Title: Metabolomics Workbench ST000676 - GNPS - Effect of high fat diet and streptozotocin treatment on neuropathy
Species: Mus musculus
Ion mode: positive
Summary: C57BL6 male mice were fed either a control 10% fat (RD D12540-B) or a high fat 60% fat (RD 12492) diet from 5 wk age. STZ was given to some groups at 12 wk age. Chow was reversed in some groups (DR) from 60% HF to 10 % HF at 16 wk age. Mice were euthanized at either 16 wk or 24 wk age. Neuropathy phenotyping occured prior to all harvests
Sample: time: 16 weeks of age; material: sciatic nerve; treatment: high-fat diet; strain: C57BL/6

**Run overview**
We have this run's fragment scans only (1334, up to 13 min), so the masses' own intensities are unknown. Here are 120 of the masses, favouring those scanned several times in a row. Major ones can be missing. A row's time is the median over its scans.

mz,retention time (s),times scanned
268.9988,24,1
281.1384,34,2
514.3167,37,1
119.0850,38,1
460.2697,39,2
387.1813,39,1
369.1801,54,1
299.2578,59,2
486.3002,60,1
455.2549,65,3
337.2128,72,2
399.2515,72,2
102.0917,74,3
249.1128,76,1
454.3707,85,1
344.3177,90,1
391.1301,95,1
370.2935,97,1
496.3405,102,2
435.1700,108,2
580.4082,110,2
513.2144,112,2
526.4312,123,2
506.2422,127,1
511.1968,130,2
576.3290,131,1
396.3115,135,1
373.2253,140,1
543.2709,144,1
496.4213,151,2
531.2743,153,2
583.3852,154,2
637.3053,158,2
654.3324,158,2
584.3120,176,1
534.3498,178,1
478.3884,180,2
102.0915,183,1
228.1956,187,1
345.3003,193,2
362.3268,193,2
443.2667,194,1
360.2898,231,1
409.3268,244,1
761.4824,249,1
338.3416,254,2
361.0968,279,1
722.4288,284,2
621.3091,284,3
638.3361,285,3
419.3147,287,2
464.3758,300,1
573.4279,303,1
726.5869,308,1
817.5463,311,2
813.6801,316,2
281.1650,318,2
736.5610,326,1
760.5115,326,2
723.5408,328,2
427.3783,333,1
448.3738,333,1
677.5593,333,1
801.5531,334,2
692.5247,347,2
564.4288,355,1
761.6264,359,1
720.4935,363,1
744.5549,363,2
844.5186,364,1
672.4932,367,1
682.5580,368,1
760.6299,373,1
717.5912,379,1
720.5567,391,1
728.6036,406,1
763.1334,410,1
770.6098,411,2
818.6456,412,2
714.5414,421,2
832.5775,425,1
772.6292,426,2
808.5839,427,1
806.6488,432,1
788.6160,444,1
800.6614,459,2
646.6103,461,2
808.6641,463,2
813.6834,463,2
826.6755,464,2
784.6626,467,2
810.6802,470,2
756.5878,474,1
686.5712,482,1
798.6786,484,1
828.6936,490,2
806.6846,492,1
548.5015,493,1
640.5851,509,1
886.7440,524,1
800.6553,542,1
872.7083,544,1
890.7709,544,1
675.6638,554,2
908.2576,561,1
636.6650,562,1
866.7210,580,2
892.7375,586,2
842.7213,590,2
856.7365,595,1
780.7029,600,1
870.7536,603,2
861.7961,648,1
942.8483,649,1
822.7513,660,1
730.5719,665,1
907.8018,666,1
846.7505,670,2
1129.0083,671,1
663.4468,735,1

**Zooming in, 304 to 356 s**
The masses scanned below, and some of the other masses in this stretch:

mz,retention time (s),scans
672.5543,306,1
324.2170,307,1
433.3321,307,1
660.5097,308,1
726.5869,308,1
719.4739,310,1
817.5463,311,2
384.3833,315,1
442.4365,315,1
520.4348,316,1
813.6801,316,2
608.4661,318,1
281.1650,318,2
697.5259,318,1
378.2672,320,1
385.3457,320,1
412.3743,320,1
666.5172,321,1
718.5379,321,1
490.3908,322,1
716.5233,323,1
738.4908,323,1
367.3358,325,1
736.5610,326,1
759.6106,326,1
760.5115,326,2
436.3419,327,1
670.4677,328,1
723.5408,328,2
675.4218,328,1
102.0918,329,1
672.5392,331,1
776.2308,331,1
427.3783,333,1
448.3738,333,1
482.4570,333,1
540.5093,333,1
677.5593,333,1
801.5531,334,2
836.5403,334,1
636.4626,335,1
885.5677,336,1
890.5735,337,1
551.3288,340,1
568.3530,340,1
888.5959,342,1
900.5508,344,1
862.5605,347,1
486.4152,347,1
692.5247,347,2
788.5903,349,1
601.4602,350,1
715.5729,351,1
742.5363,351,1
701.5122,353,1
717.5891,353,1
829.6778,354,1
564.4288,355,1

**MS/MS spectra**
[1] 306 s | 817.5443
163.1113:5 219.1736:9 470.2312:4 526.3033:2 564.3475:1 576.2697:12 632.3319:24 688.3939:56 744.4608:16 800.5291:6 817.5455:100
Best ion formula, uncertain: C48H73N4O7+. A better scan would help confirm this. (p = 0.71).
Annotated peaks: 817.5455 C48H73N4O7+ precursor; 744.4608 C44H62N3O7+ (C4H11N lost); 688.3939 C40H54N3O7+; 632.3319 C36H46N3O7+; 576.2697 C32H38N3O7+; 219.1736 C15H23O+; 163.1113 C11H15O+

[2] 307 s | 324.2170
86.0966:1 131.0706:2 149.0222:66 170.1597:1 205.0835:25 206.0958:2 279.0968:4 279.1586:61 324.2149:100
Ion formula C18H30NO4+; adduct and structure open. A better scan would help confirm this. (p = 0.96).
Annotated peaks: 324.2149 C18H30NO4+ precursor; 279.1586 C16H23O4+ (C2H7N lost); 149.0222 C8H5O3+

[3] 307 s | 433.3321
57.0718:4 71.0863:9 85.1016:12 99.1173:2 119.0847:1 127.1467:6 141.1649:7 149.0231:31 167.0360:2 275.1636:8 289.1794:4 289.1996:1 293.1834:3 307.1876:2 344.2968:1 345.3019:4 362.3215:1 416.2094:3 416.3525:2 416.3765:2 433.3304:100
Likely formula C27H44O4 ([M+H]+, ion C27H45O4+). (p = 0.98).
Annotated peaks: 433.3304 C27H45O4+ precursor; 345.3019 C20H41O4+ (C7H4 lost); 289.1794 C18H25O3+; 275.1636 C17H23O3+; 149.0231 C8H5O3+; 119.0847 C9H11+; 99.1173 C7H15+; 85.1016 C6H13+; 71.0863 C5H11+

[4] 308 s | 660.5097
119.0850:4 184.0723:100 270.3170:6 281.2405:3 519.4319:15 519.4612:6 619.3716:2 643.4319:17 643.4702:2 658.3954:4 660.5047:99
Tentative formulas, best first: C40H71NO4P+ 0.15. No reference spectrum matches.

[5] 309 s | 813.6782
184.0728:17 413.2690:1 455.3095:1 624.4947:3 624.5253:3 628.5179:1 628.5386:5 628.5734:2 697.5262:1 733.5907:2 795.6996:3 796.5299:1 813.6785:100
sphingomyelin; SM 42:2;O2; C47H93N2O6P; [M+H]+.
Annotated peaks: 813.6785 C47H94N2O6P+ precursor; 624.4947 C36H69N2O4P+•; 184.0728 C5H15NO4P+

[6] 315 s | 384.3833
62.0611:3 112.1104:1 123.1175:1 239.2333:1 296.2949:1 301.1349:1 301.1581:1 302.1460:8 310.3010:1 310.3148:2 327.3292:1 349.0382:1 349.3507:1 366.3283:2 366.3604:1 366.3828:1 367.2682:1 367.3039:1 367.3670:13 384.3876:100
By mass alone: 123.1175 C9H15+, 62.0611 C2H8NO+. No formula scored well. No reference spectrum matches.

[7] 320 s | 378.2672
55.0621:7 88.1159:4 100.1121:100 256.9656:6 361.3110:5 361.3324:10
By mass alone: 100.1121 C6H14N+. Tentative formulas, best first: C19H40NO4S+ 0.26. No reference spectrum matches.

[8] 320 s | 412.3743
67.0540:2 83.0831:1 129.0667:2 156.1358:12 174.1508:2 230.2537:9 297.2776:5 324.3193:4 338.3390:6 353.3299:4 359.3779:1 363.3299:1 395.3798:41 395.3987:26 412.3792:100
Best ion formula, uncertain: C25H50NO3+. A better scan would help confirm this.

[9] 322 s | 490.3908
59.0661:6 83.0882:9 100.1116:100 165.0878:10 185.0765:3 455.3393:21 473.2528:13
Best ion formula, uncertain: C30H52NO4+. (p = 0.51). Likely class: Steroids and steroid derivatives.
Annotated peaks: 100.1116 C6H14N+

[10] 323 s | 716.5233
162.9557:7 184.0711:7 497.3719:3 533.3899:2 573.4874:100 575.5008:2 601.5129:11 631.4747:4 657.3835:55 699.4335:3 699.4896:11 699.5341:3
Best ion formula, uncertain: C39H75NO8P+. A better scan would help confirm this. (p = 0.68).
Annotated peaks: 573.4874 C37H65O4+

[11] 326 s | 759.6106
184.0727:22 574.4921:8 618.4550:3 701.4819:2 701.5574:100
Best ion formula, uncertain: C44H85N2NaO4P+. A better scan would help confirm this. (p = 0.66).
Annotated peaks: 701.5574 C42H79NaO4P+ (C2H6N2 lost)

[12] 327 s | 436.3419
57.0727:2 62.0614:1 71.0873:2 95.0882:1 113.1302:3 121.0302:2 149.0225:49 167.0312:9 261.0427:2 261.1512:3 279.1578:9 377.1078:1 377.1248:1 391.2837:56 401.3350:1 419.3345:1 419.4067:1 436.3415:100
Best ion formula, uncertain: C26H46NO4+. (p = 0.90). Likely class: Benzene and substituted derivatives. A better scan would help confirm this.
Ranked candidates for C26H42O4 [M+NH4]+: 0.18 Diisononyl phthalate, CC(C)CCCCCCOC(=O)c1ccccc1C(=O)OCCCCCCC(C)C; 0.07 Dinonyl phthalate, CCCCCCCCCOC(=O)c1ccccc1C(=O)OCCCCCCCCC; 0.06 Octyl decyl phthalate, CCCCCCCCCCOC(=O)c1ccccc1C(=O)OCCCCCCCC; 0.69 something else
Annotated peaks: 436.3415 C26H46NO4+ precursor; 391.2837 C24H39O4+ (C2H7N lost); 279.1578 C16H23O4+; 149.0225 C8H5O3+

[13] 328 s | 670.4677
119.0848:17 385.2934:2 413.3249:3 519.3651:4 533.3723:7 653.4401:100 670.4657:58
Likely formula C40H60O7 ([M+NH4]+, ion C40H64NO7+). (p = 0.79).
Annotated peaks: 670.4657 C40H64NO7+ precursor; 653.4401 C40H61O7+ (NH3 lost); 519.3651 C31H51O6+; 119.0848 C9H11+

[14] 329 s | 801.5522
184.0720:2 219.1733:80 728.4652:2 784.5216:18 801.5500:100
Tentatively Irganox 3114, CC(C)(C)c1cc(Cn2c(=O)n(Cc3cc(C(C)(C)C)c(O)c(C(C)(C)C)c3)c(=O)n(Cc3cc(C(C)(C)C)c(O)c(C(C)(C)C)c3)c2=O)cc(C(C)(C)C)c1O (C48H69N3O6, [M+NH4]+). (p = 0.65). Likely class: Benzene and substituted derivatives.
Ranked candidates for C48H69N3O6 [M+NH4]+: 0.65 Irganox 3114, CC(C)(C)c1cc(Cn2c(=O)n(Cc3cc(C(C)(C)C)c(O)c(C(C)(C)C)c3)c(=O)n(Cc3cc(C(C)(C)C)c(O)c(C(C)(C)C)c3)c2=O)cc(C(C)(C)C)c1O; 0.35 something else
Annotated peaks: 801.5500 C48H73N4O6+ precursor; 784.5216 C48H70N3O6+ (NH3 lost); 219.1733 C15H23O+

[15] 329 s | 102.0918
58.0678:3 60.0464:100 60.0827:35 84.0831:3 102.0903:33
Best ion formula, uncertain: C5H12NO+.

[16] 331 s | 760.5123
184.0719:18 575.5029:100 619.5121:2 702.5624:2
Lipid PS 34:2 (C40H74NO10P, [M+H]+); chains and positions are not fixed. (p = 1.00).
Annotated peaks: 575.5029 C37H67O4+; 184.0719 C5H15NO4P+

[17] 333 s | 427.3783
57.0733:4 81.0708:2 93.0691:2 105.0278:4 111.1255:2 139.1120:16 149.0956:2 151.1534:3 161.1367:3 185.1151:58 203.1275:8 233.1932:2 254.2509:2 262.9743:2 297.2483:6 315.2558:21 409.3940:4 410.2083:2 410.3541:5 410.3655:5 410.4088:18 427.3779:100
Ion formula C26H51O4+; adduct and structure open. A better scan would help confirm this.

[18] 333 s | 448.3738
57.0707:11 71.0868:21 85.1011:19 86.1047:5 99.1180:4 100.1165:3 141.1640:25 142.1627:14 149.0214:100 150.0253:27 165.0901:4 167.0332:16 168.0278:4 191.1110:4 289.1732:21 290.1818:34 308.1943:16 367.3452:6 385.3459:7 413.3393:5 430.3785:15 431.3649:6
By mass alone: 141.1640 C10H21+, 85.1011 C6H13+, 57.0707 C4H9+. No formula scored well. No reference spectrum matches.

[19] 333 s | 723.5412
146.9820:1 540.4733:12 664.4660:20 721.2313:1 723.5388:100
Likely formula C39H77N2O6P ([M+Na]+, ion C39H77N2NaO6P+). (p = 0.97). Likely class: Sphingolipids.
Annotated peaks: 723.5388 C39H77N2NaO6P+ precursor; 664.4660 C36H68NNaO6P+ (C3H9N lost)

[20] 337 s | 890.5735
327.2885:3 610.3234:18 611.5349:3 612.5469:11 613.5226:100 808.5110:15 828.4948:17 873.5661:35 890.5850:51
Best ion formula, uncertain: C46H85NO13P+. Another ion of the same compound would help confirm this. (p = 0.86).
Annotated peaks: 890.5850 C46H85NO13P+ precursor; 873.5661 C46H84NO12P+•; 808.5110 C44H75NO10P+

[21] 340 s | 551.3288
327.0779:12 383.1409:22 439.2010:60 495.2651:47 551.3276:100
Tentatively bis(2,4-ditert-butylphenyl) phenyl phosphate, CC(C)(C)c1ccc(OP(=O)(Oc2ccccc2)Oc2ccc(C(C)(C)C)cc2C(C)(C)C)c(C(C)(C)C)c1 (C34H47O4P, [M+H]+). (p = 0.55). Likely class: Organic phosphoric acids and derivatives.
Ranked candidates for C34H47O4P [M+H]+: 0.55 bis(2,4-ditert-butylphenyl) phenyl phosphate, CC(C)(C)c1ccc(OP(=O)(Oc2ccccc2)Oc2ccc(C(C)(C)C)cc2C(C)(C)C)c(C(C)(C)C)c1; 0.45 something else
Annotated peaks: 551.3276 C34H48O4P+ precursor; 495.2651 C30H40O4P+ (C4H8 lost); 439.2010 C26H32O4P+; 383.1409 C22H24O4P+; 327.0779 C18H16O4P+

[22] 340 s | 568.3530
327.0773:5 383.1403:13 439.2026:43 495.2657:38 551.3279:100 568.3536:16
Comes out with scan 21, and the two masses fit one molecule, C34H47O4P, as [M+H]+ there and [M+NH4]+ here. That would make the ion C34H51NO4P+.
Ranked candidates for C34H47O4P [M+NH4]+: 0.22 bis(2,4-ditert-butylphenyl) phenyl phosphate, CC(C)(C)c1ccc(OP(=O)(Oc2ccccc2)Oc2ccc(C(C)(C)C)cc2C(C)(C)C)c(C(C)(C)C)c1; 0.12 CC(C)(C)c1ccc(OP(=O)(Oc2ccc(C(C)(C)C)cc2)Oc2ccc(C(C)(C)C)cc2C(C)(C)C)cc1 (in silico); 0.66 something else
Annotated peaks: 568.3536 C34H51NO4P+ precursor; 551.3279 C34H48O4P+ (NH3 lost); 495.2657 C30H40O4P+ (C4H11N lost); 439.2026 C26H32O4P+; 383.1403 C22H24O4P+; 327.0773 C18H16O4P+

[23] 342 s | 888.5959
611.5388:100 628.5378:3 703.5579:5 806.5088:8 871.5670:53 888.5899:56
Likely formula C47H83O12P ([M+NH4]+, ion C47H87NO12P+). (p = 0.82).
Annotated peaks: 888.5899 C47H87NO12P+ precursor; 871.5670 C47H84O12P+ (NH3 lost); 611.5388 C41H71O3+

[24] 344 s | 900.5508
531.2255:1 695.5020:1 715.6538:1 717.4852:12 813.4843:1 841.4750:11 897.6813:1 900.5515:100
Likely the lipid PC 44:12 (C52H80NO8P, [M+Na]+). (p = 0.76).
Annotated peaks: 900.5515 C52H80NNaO8P+ precursor; 841.4750 C49H71NaO8P+ (C3H9N lost)

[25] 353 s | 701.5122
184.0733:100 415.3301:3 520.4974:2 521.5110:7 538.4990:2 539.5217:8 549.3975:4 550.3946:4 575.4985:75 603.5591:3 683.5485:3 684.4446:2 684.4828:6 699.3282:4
Tentative formulas, best first: C41H69N2O7+ 0.13. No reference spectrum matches.

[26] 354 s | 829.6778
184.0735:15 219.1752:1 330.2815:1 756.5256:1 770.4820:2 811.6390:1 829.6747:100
Best ion formula, uncertain: C47H94N2O7P+. (p = 0.73).
Annotated peaks: 829.6747 C47H94N2O7P+ precursor; 184.0735 C5H15NO4P+

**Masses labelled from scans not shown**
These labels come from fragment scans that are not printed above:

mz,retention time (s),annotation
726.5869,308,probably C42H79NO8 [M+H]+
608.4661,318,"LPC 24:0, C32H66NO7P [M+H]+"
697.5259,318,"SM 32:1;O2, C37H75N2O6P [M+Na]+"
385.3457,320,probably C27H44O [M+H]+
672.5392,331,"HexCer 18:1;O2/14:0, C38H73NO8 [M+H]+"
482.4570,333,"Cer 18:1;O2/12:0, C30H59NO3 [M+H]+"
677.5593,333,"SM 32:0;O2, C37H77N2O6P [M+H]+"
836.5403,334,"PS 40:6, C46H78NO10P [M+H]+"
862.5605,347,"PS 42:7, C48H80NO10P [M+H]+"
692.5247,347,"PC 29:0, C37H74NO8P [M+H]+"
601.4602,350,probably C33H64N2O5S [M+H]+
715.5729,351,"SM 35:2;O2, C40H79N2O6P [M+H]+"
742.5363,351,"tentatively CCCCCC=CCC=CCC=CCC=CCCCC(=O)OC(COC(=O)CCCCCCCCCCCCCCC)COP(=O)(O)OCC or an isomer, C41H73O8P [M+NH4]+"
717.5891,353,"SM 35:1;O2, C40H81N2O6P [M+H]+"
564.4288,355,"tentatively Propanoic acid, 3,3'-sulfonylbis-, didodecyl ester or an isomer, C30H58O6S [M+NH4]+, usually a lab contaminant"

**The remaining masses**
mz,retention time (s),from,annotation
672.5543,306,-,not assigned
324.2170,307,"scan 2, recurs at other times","probably C18H30NO4+ (perhaps background, or a peak's tail)"
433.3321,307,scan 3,probably C27H44O4 [M+H]+
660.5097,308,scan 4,not assigned
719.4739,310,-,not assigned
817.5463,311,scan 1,tentatively C48H73N4O7+
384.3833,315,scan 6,not assigned
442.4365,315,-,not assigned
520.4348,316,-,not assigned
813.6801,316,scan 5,"SM 42:2;O2, C47H93N2O6P [M+H]+"
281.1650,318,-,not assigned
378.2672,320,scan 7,not assigned
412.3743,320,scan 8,tentatively C25H50NO3+
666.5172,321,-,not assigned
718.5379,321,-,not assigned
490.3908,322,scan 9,tentatively C30H52NO4+
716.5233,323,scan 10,tentatively C39H75NO8P+
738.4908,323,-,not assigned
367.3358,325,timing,probably [M+H-H2O]+ of the molecule that gives 385.3457 (C27H44O)
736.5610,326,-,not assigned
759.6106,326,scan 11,tentatively C44H85N2NaO4P+
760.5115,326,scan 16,"PS 34:2, C40H74NO10P [M+H]+"
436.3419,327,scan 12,tentatively C26H46NO4+
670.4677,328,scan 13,probably C40H60O7 [M+NH4]+
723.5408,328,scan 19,probably C39H77N2O6P [M+Na]+
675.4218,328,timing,probably [M+Na]+ of the molecule that gives 670.4677 (C40H60O7)
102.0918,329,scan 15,tentatively C5H12NO+
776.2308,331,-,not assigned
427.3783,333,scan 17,probably C26H51O4+
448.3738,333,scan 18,not assigned
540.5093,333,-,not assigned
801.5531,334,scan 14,"tentatively Irganox 3114, C48H69N3O6 [M+NH4]+, usually a lab contaminant"
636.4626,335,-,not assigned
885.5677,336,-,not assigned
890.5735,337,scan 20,tentatively C46H85NO13P+
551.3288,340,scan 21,"tentatively bis(2,4-ditert-butylphenyl) phenyl phosphate, C34H47O4P [M+H]+, usually a lab contaminant"
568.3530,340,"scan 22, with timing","probably [M+NH4]+ of the molecule that gives 551.3288 (tentatively bis(2,4-ditert-butylphenyl) phenyl phosphate), usually a lab contaminant"
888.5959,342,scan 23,probably C47H83O12P [M+NH4]+
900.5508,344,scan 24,"likely PC 44:12, C52H80NO8P [M+Na]+"
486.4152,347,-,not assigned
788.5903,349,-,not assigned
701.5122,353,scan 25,not assigned
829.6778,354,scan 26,tentatively C47H94N2O7P+

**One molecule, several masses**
- At 320 s, 2 masses probably come from one molecule, C27H44O: 385.3457 [M+H]+ and 367.3358 [M+H-H2O]+.
- At 328 s, 2 masses probably come from one molecule, C40H60O7: 670.4677 [M+NH4]+ and 675.4218 [M+Na]+.
- At 340 s, 2 masses probably come from one molecule, tentatively bis(2,4-ditert-butylphenyl) phenyl phosphate (C34H47O4P), usually a lab contaminant: 551.3288 [M+H]+ and 568.3530 [M+NH4]+.